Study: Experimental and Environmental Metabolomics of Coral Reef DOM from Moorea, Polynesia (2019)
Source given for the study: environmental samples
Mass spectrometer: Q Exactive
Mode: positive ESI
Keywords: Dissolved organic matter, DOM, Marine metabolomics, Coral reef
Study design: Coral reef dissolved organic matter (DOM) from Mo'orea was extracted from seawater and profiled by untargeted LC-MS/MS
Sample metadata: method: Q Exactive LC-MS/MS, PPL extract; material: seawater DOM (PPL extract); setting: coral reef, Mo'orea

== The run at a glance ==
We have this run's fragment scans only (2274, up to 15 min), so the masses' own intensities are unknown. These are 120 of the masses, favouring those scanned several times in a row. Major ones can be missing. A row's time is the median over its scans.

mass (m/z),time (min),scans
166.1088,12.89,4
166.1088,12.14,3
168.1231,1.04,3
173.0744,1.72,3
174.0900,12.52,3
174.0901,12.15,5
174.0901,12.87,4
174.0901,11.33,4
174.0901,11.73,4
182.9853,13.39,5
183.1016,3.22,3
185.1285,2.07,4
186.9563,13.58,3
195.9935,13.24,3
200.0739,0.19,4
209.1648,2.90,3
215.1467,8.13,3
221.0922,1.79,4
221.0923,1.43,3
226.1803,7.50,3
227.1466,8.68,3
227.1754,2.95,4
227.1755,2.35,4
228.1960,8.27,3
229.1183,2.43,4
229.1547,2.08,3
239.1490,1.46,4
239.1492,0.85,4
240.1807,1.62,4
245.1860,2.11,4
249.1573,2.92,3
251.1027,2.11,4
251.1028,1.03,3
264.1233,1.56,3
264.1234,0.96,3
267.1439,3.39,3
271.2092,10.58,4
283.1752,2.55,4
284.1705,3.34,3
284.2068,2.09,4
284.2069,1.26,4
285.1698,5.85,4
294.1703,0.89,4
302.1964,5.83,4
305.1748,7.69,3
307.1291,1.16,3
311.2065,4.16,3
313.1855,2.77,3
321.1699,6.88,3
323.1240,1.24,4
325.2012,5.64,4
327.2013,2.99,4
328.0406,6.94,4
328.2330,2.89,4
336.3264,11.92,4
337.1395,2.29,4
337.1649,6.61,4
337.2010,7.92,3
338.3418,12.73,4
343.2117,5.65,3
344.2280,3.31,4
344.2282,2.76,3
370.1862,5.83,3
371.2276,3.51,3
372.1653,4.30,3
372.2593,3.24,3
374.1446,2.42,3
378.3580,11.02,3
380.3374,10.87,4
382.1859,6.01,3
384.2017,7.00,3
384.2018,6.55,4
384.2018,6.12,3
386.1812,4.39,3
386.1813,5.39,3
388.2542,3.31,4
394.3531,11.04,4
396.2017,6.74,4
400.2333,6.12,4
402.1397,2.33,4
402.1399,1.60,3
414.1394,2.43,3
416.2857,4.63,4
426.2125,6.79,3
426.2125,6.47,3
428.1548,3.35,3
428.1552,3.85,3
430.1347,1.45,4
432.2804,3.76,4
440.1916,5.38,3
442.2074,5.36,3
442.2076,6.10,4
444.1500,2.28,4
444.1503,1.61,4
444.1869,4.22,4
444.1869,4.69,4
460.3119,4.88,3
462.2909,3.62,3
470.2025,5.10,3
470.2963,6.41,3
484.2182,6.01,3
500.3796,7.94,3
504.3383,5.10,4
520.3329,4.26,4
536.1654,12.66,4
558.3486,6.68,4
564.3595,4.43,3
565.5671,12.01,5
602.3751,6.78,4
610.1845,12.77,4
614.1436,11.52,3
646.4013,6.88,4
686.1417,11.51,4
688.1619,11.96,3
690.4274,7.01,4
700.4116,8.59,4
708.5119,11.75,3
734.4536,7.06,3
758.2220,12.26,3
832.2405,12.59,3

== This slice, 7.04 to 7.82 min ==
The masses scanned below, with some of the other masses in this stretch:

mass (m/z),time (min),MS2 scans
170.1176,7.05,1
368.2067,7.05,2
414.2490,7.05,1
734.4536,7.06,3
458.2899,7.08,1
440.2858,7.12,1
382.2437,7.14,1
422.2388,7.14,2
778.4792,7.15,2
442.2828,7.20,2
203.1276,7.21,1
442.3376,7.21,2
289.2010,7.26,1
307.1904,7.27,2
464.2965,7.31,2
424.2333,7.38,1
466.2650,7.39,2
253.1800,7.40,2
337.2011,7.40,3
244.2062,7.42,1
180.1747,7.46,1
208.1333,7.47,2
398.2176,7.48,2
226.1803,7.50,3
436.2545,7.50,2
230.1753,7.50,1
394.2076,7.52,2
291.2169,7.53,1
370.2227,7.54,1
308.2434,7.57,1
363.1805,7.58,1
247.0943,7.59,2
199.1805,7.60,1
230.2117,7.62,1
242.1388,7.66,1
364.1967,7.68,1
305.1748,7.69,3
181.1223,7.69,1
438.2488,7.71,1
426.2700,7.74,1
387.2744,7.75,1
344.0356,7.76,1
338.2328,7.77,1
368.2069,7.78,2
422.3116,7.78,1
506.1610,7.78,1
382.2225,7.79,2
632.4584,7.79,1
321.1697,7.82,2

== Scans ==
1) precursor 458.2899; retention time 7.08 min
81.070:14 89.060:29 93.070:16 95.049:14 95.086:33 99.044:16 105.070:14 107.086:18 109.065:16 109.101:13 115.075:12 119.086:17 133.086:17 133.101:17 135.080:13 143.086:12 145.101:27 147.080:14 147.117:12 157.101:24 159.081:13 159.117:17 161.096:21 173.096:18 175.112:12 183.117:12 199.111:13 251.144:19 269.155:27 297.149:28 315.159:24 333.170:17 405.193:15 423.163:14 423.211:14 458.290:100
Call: Composition C27H40NO5+; not identified further. Confidence 0.95.
Annotated peaks: 81.070 C6H9+; 93.070 C7H9+; 95.049 C6H7O+; 95.086 C7H11+; 99.044 C5H7O2+; 105.070 C8H9+; 107.086 C8H11+; 109.065 C7H9O+; 109.101 C8H13+; 115.075 C6H11O2+; 119.086 C9H11+; 133.101 C10H13+; 135.080 C9H11O+; 143.086 C11H11+; 145.101 C11H13+; 147.080 C10H11O+; 147.117 C11H15+; 157.101 C12H13+; 159.081 C11H11O+; 159.117 C12H15+; 161.096 C11H13O+; 173.096 C12H13O+; 175.112 C12H15O+; 183.117 C14H15+; 199.111 C14H15O+; 251.144 C18H19O+; 269.155 C18H21O2+; 297.149 C19H21O3+; 315.159 C19H23O4+; 333.170 C19H25O5+; 458.290 precursor

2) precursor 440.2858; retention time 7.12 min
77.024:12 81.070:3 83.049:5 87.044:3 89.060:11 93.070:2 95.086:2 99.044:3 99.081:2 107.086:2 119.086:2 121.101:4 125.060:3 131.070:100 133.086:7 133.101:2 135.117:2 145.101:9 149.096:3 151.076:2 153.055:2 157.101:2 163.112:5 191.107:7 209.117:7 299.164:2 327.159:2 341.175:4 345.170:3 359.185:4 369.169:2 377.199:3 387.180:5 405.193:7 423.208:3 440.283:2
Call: Ion formula probably C20H42NO9+. This ion alone may not settle the call. Confidence 0.58.
Annotated peaks: 77.024 C2H5O3+; 83.049 C5H7O+; 89.060 C4H9O2+; 131.070 C6H11O3+; 133.086 C6H13O3+; 145.101 C11H13+; 163.112 C11H15O+; 191.107 C12H15O2+; 209.117 C12H17O3+; 440.283 precursor

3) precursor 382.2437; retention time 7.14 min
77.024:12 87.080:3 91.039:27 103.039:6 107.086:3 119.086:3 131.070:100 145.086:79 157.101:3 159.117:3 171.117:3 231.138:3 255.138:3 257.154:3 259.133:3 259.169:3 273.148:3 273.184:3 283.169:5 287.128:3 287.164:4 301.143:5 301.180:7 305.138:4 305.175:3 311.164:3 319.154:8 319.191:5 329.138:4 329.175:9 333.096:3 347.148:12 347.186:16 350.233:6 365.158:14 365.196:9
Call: Likely formula C17H32O8 ([M+NH4]+, ion C17H36NO8+). Confidence 0.99.
Annotated peaks: 77.024 C2H5O3+; 91.039 C3H7O3+; 103.039 C4H7O3+; 131.070 C6H11O3+; 145.086 C7H13O3+

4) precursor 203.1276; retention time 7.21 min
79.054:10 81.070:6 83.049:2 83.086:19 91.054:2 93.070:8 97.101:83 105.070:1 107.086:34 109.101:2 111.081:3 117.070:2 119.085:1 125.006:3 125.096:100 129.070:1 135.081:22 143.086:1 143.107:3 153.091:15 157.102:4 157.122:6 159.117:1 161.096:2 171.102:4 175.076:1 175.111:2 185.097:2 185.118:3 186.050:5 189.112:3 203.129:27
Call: Level 3: related to the [M+H]+ ion of Azelaic acid, O=C(O)CCCCCCCC(=O)O, with +CH2 (+14.0157 Da). So [M+H]+ of C10H18O4. Likely change: one more CH2 (methylated form or homolog). The link is tentative.
Annotated peaks: 79.054 C6H7+; 81.070 C6H9+; 83.049 C5H7O+; 83.086 C6H11+; 91.054 C7H7+; 93.070 C7H9+; 97.101 C7H13+; 105.070 C8H9+; 107.086 C8H11+; 109.101 C8H13+ (C2H6O4 lost); 111.081 C7H11O+ (C3H8O3 lost); 117.070 C9H9+; 125.096 C8H13O+ (C2H6O3 lost); 135.081 C9H11O+; 143.107 C8H15O2+ (C2H4O2 lost); 153.091 C9H13O2+; 157.122 C9H17O2+ (CH2O2 lost); 171.102 C9H15O3+ (CH4O lost); 185.118 C10H17O3+ (H2O lost); 189.112 C9H17O4+ (CH2 lost); 203.129 precursor

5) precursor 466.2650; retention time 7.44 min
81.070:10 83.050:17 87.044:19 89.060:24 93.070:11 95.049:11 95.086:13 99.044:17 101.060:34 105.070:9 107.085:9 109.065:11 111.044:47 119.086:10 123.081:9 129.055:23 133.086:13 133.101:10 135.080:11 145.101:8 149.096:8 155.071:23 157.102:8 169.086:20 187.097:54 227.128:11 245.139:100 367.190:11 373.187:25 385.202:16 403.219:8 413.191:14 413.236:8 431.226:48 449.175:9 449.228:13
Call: Likely formula C21H36O10 ([M+NH4]+, ion C21H40NO10+). Confidence 0.87.
Annotated peaks: 81.070 C6H9+; 83.050 C5H7O+; 87.044 C4H7O2+; 89.060 C4H9O2+; 93.070 C7H9+; 95.049 C6H7O+; 95.086 C7H11+; 99.044 C5H7O2+; 101.060 C5H9O2+; 105.070 C8H9+; 107.085 C8H11+; 109.065 C7H9O+; 111.044 C6H7O2+; 119.086 C9H11+; 123.081 C8H11O+; 129.055 C6H9O3+; 133.086 C6H13O3+; 133.101 C10H13+; 135.080 C9H11O+; 145.101 C11H13+; 149.096 C10H13O+; 155.071 C8H11O3+; 157.102 C12H13+; 169.086 C9H13O3+; 187.097 C9H15O4+; 227.128 C12H19O4+; 245.139 C12H21O5+; 373.187 C18H29O8+

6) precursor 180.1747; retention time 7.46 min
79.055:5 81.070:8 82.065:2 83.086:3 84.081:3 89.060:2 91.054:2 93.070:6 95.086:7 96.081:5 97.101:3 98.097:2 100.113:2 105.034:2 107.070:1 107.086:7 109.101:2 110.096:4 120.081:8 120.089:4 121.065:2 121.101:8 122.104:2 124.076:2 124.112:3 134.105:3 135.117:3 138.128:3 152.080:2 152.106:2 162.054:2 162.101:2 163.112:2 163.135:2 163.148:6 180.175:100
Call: Composition C12H22N+; not identified further. Possibly formed in the source. Confidence 1.00.
Annotated peaks: 79.055 C6H7+; 81.070 C6H9+ (C6H13N lost); 82.065 C5H8N+ (C7H14 lost); 83.086 C6H11+ (C6H11N lost); 84.081 C5H10N+ (C7H12 lost); 91.054 C7H7+; 93.070 C7H9+ (C5H13N lost); 95.086 C7H11+ (C5H11N lost); 96.081 C6H10N+ (C6H12 lost); 97.101 C7H13+ (C5H9N lost); 98.097 C6H12N+ (C6H10 lost); 100.113 C6H14N+ (C6H8 lost); 107.086 C8H11+ (C4H11N lost); 109.101 C8H13+ (C4H9N lost); 110.096 C7H12N+ (C5H10 lost); 121.101 C9H13+ (C3H9N lost); 124.112 C8H14N+ (C4H8 lost); 135.117 C10H15+ (C2H7N lost); 138.128 C9H16N+ (C3H6 lost); 163.148 C12H19+ (NH3 lost); 180.175 precursor

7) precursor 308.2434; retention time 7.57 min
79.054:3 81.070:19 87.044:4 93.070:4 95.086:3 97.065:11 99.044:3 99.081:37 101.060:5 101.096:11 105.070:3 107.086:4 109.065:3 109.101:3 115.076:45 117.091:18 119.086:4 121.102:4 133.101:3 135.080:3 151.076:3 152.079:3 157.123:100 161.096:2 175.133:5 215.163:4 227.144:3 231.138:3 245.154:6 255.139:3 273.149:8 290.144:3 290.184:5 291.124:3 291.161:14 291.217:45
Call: Likely formula C15H30O5 ([M+NH4]+, ion C15H34NO5+). Confidence 0.89.
Annotated peaks: 81.070 C6H9+; 97.065 C6H9O+; 99.081 C6H11O+; 101.060 C5H9O2+; 101.096 C6H13O+; 107.086 C8H11+; 115.076 C6H11O2+; 117.091 C6H13O2+; 157.123 C9H17O2+; 175.133 C9H19O3+; 291.217 C15H31O5+ (NH3 lost)

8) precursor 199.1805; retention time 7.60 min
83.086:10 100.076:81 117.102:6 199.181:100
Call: Likely formula C11H22N2O ([M+H]+, ion C11H23N2O+). Confidence 0.94.
Structure candidates for C11H22N2O [M+H]+, most likely first: 0.07 O=CNCCCCNC1CCCCC1 (in silico); 0.03 N-[3-(cyclohexylamino)propyl]acetamide, CC(=O)NCCCNC1CCCCC1 (in silico); 0.90 none of these
Annotated peaks: 83.086 C6H11+; 100.076 C5H10NO+ (C6H13N lost); 117.102 C5H13N2O+ (C6H10 lost); 199.181 precursor

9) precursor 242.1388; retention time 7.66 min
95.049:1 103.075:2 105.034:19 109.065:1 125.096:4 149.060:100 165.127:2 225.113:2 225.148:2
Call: Composition C12H20NO4+; not identified further. Confidence 1.00. Class: Benzene and substituted derivatives.
Annotated peaks: 105.034 C7H5O+; 149.060 C9H9O2+

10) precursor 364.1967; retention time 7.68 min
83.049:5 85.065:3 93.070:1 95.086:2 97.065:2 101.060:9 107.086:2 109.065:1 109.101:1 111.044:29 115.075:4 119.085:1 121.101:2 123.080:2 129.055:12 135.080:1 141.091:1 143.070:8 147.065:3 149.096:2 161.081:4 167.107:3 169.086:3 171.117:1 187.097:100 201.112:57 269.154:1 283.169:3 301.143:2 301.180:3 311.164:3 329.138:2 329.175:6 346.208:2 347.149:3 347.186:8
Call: Likely formula C16H26O8 ([M+NH4]+, ion C16H30NO8+). Confidence 0.98.
Annotated peaks: 83.049 C5H7O+; 101.060 C5H9O2+; 111.044 C6H7O2+; 115.075 C6H11O2+; 129.055 C6H9O3+; 143.070 C7H11O3+; 161.081 C7H13O4+; 187.097 C9H15O4+; 201.112 C10H17O4+

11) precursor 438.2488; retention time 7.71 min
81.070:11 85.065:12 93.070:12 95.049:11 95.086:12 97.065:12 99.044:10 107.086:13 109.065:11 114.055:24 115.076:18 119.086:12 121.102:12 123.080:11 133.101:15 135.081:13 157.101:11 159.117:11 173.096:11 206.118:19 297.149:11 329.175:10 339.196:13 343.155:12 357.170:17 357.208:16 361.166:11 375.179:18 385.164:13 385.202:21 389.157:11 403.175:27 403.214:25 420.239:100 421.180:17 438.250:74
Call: Composition C23H36NO7+; not identified further. Confidence 0.96.
Annotated peaks: 81.070 C6H9+; 85.065 C5H9O+; 93.070 C7H9+; 95.049 C6H7O+; 95.086 C7H11+; 97.065 C6H9O+; 99.044 C5H7O2+; 107.086 C8H11+; 109.065 C7H9O+; 115.076 C6H11O2+; 119.086 C9H11+; 121.102 C9H13+; 123.080 C8H11O+; 133.101 C10H13+; 135.081 C9H11O+; 157.101 C12H13+; 159.117 C12H15+; 173.096 C12H13O+; 206.118 C12H16NO2+; 329.175 C20H25O4+; 339.196 C22H27O3+; 343.155 C20H23O5+; 357.170 C21H25O5+; 361.166 C20H25O6+; 385.202 C23H29O5+ (2 H2O + NH3 lost); 420.239 C23H34NO6+ (H2O lost); 438.250 precursor

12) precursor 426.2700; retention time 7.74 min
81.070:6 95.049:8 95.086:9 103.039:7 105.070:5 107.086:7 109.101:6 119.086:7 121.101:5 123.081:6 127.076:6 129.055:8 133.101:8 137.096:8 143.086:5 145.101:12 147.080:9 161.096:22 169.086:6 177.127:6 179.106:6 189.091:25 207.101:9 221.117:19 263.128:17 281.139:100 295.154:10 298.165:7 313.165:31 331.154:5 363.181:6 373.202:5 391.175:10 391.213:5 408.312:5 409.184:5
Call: Ion formula probably C19H40NO9+. This spectrum alone may not be enough to confirm it.

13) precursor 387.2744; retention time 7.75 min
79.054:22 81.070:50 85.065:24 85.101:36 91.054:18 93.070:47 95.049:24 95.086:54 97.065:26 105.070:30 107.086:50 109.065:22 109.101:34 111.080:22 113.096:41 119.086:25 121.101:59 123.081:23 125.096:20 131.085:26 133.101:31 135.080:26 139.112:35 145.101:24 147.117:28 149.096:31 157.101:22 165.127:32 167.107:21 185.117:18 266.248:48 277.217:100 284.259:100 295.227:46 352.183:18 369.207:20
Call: Composition C21H39O6+; not identified further. Confidence 0.97.
Annotated peaks: 79.054 C6H7+; 81.070 C6H9+; 85.065 C5H9O+; 85.101 C6H13+; 91.054 C7H7+; 93.070 C7H9+; 95.049 C6H7O+; 95.086 C7H11+; 97.065 C6H9O+; 105.070 C8H9+; 107.086 C8H11+; 109.065 C7H9O+; 109.101 C8H13+; 111.080 C7H11O+; 113.096 C7H13O+; 119.086 C9H11+; 121.101 C9H13+; 123.081 C8H11O+; 125.096 C8H13O+; 131.085 C10H11+; 133.101 C10H13+; 135.080 C9H11O+; 139.112 C9H15O+; 145.101 C11H13+; 147.117 C11H15+; 149.096 C10H13O+; 157.101 C12H13+; 165.127 C11H17O+; 167.107 C10H15O2+; 185.117 C10H17O3+; 277.217 C18H29O2+; 295.227 C18H31O3+ (C3H8O3 lost)

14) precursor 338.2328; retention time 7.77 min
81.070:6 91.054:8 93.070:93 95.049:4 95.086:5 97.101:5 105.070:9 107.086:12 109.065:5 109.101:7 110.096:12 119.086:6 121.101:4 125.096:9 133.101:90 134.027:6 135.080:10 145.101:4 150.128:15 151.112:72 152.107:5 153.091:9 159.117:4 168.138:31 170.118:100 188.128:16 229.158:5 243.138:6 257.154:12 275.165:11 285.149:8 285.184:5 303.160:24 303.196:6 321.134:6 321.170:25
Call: Composition C19H32NO4+; not identified further. Confidence 0.99.
Annotated peaks: 81.070 C6H9+; 91.054 C7H7+; 93.070 C7H9+; 95.049 C6H7O+; 95.086 C7H11+; 97.101 C7H13+; 105.070 C8H9+; 107.086 C8H11+; 109.065 C7H9O+; 109.101 C8H13+; 110.096 C7H12N+; 119.086 C9H11+; 121.101 C9H13+; 125.096 C8H13O+; 133.101 C10H13+; 135.080 C9H11O+; 145.101 C11H13+; 150.128 C10H16N+; 151.112 C10H15O+; 152.107 C9H14NO+; 153.091 C9H13O2+; 159.117 C12H15+; 168.138 C10H18NO+; 170.118 C9H16NO2+; 188.128 C9H18NO3+; 229.158 C16H21O+; 243.138 C16H19O2+; 257.154 C17H21O2+; 275.165 C17H23O3+; 285.184 C19H25O2+ (2 H2O + NH3 lost); 303.196 C19H27O3+ (H2O + NH3 lost)

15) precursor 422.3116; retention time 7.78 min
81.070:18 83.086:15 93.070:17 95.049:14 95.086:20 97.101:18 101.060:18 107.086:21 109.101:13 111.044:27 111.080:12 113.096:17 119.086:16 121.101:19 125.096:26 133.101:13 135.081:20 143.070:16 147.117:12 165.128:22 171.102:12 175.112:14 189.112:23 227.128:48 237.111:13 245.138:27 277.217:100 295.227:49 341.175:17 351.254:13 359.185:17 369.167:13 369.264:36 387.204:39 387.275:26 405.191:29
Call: Tentatively the lipid MG 18:1;O3 (C21H40O7, [M+NH4]+). Confidence 0.52.
Annotated peaks: 81.070 C6H9+; 83.086 C6H11+; 93.070 C7H9+; 95.049 C6H7O+; 95.086 C7H11+; 97.101 C7H13+; 101.060 C5H9O2+; 107.086 C8H11+; 109.101 C8H13+; 111.044 C6H7O2+; 111.080 C7H11O+; 113.096 C7H13O+; 119.086 C9H11+; 121.101 C9H13+; 125.096 C8H13O+; 133.101 C10H13+; 135.081 C9H11O+; 143.070 C7H11O3+; 147.117 C11H15+; 165.128 C11H17O+; 171.102 C9H15O3+; 175.112 C12H15O+; 189.112 C9H17O4+; 227.128 C12H19O4+; 277.217 C18H29O2+; 295.227 C18H31O3+; 351.254 C21H35O4+; 369.264 C21H37O5+ (2 H2O + NH3 lost); 387.275 C21H39O6+ (H2O + NH3 lost)

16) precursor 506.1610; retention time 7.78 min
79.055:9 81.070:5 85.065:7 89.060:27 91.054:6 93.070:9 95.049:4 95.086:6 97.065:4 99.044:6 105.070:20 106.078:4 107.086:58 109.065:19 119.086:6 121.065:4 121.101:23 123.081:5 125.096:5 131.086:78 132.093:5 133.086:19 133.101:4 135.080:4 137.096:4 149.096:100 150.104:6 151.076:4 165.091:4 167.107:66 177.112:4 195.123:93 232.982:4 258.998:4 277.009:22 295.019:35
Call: Ranked ion formulas (unconfirmed): C19H28N3O13+, score 0.14; C26H29NNaO6S+, score 0.09. Low-mass fragments fit 167.107 C10H15O2+, 149.096 C10H13O+, 133.086 C6H13O3+, 131.086 C10H11+, 123.081 C8H11O+, 121.101 C9H13+, 119.086 C9H11+, 109.065 C7H9O+, 107.086 C8H11+, 105.070 C8H9+, 99.044 C5H7O2+, 95.086 C7H11+, 93.070 C7H9+, 91.054 C7H7+, 89.060 C4H9O2+, 85.065 C5H9O+, 81.070 C6H9+, 79.055 C6H7+.

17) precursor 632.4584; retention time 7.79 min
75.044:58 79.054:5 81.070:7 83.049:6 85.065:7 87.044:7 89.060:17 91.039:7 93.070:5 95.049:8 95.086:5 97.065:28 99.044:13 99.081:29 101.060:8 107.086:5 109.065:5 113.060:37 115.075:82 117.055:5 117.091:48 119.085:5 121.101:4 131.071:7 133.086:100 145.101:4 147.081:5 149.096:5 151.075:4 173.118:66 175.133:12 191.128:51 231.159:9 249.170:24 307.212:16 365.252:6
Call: Tentatively CC(O)COC(C)COC(C)COC(COCC(C)OCC(C)OC(C)CO)COCC(C)OCC(C)OC(C)CO or a related isomer (C30H62O12, [M+NH4]+). Confidence 0.50.
Annotated peaks: 75.044 C3H7O2+; 79.054 C6H7+; 81.070 C6H9+; 83.049 C5H7O+; 85.065 C5H9O+; 87.044 C4H7O2+; 89.060 C4H9O2+; 91.039 C3H7O3+; 93.070 C7H9+; 95.049 C6H7O+; 95.086 C7H11+; 97.065 C6H9O+; 99.044 C5H7O2+; 99.081 C6H11O+; 101.060 C5H9O2+; 107.086 C8H11+; 109.065 C7H9O+; 113.060 C6H9O2+; 115.075 C6H11O2+; 117.055 C5H9O3+; 117.091 C6H13O2+; 119.085 C9H11+; 131.071 C6H11O3+; 133.086 C6H13O3+; 145.101 C11H13+; 147.081 C10H11O+; 149.096 C10H13O+; 151.075 C9H11O2+; 173.118 C9H17O3+; 175.133 C9H19O3+; 191.128 C9H19O4+; 231.159 C12H23O4+; 249.170 C12H25O5+; 307.212 C15H31O6+

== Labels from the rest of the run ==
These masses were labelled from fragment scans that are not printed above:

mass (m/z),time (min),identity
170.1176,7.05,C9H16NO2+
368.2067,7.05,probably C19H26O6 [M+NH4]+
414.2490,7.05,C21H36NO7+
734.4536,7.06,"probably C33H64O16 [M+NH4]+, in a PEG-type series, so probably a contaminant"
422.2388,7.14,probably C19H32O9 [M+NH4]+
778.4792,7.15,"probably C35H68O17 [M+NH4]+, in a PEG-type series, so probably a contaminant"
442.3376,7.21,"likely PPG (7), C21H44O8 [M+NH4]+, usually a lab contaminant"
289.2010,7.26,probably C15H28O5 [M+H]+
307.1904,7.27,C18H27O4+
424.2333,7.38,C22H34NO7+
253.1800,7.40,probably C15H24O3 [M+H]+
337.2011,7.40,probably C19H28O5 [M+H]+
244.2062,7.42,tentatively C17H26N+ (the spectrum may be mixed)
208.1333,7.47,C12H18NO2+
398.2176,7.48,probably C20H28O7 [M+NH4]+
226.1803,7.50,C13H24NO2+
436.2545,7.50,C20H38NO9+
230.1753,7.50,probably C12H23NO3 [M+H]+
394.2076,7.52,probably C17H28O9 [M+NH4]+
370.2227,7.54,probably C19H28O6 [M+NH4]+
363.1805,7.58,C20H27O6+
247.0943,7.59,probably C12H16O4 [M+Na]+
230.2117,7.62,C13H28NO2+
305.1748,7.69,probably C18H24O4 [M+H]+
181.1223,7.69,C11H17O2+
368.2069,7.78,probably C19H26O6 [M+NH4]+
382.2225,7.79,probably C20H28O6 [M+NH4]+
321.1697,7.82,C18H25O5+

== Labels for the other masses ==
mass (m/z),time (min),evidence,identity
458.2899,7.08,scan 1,C27H40NO5+
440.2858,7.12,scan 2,tentatively C20H42NO9+
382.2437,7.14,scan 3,probably C17H32O8 [M+NH4]+
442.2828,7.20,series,"probably a PEG-type polymer or detergent, in a series with steps of C2H4O"
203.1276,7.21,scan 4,probably C10H18O4 [M+H]+
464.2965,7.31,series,"probably a PEG-type polymer or detergent, in a series with steps of C2H4O"
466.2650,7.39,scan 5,probably C21H36O10 [M+NH4]+
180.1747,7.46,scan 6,C12H22N+
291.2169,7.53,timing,probably [M+H]+ of the molecule that gives 308.2434 (C15H30O5)
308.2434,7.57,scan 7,probably C15H30O5 [M+NH4]+
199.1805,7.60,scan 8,probably C11H22N2O [M+H]+
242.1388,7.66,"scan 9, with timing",probably [M+NH4]+ of the molecule that gives 247.0943 (C12H16O4)
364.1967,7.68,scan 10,probably C16H26O8 [M+NH4]+
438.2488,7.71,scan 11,C23H36NO7+
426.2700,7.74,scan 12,tentatively C19H40NO9+
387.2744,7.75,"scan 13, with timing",probably [M+H-H2O]+ of the molecule that gives 422.3116 (tentatively MG 18:1;O3)
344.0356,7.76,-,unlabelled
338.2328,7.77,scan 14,C19H32NO4+
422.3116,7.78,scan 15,"tentatively MG 18:1;O3, C21H40O7 [M+NH4]+"
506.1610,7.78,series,"probably a PEG-type polymer or detergent, in a series with steps of C2H4O"
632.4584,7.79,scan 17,"tentatively CC(O)COC(C)COC(C)COC(COCC(C)OCC(C)OC(C)CO)COCC(C)OCC(C)OC(C)CO or an isomer, C30H62O12 [M+NH4]+, usually a lab contaminant"

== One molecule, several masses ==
- At 7.57 min, 2 masses probably come from one molecule, C15H30O5: 308.2434 [M+NH4]+ and 291.2169 [M+H]+.
- At 7.59 min, 2 masses probably come from one molecule, C12H16O4: 247.0943 [M+Na]+ and 242.1388 [M+NH4]+.
- At 7.78 min, 2 masses probably come from one molecule, tentatively MG 18:1;O3 (C21H40O7): 422.3116 [M+NH4]+ and 387.2744 [M+H-H2O]+.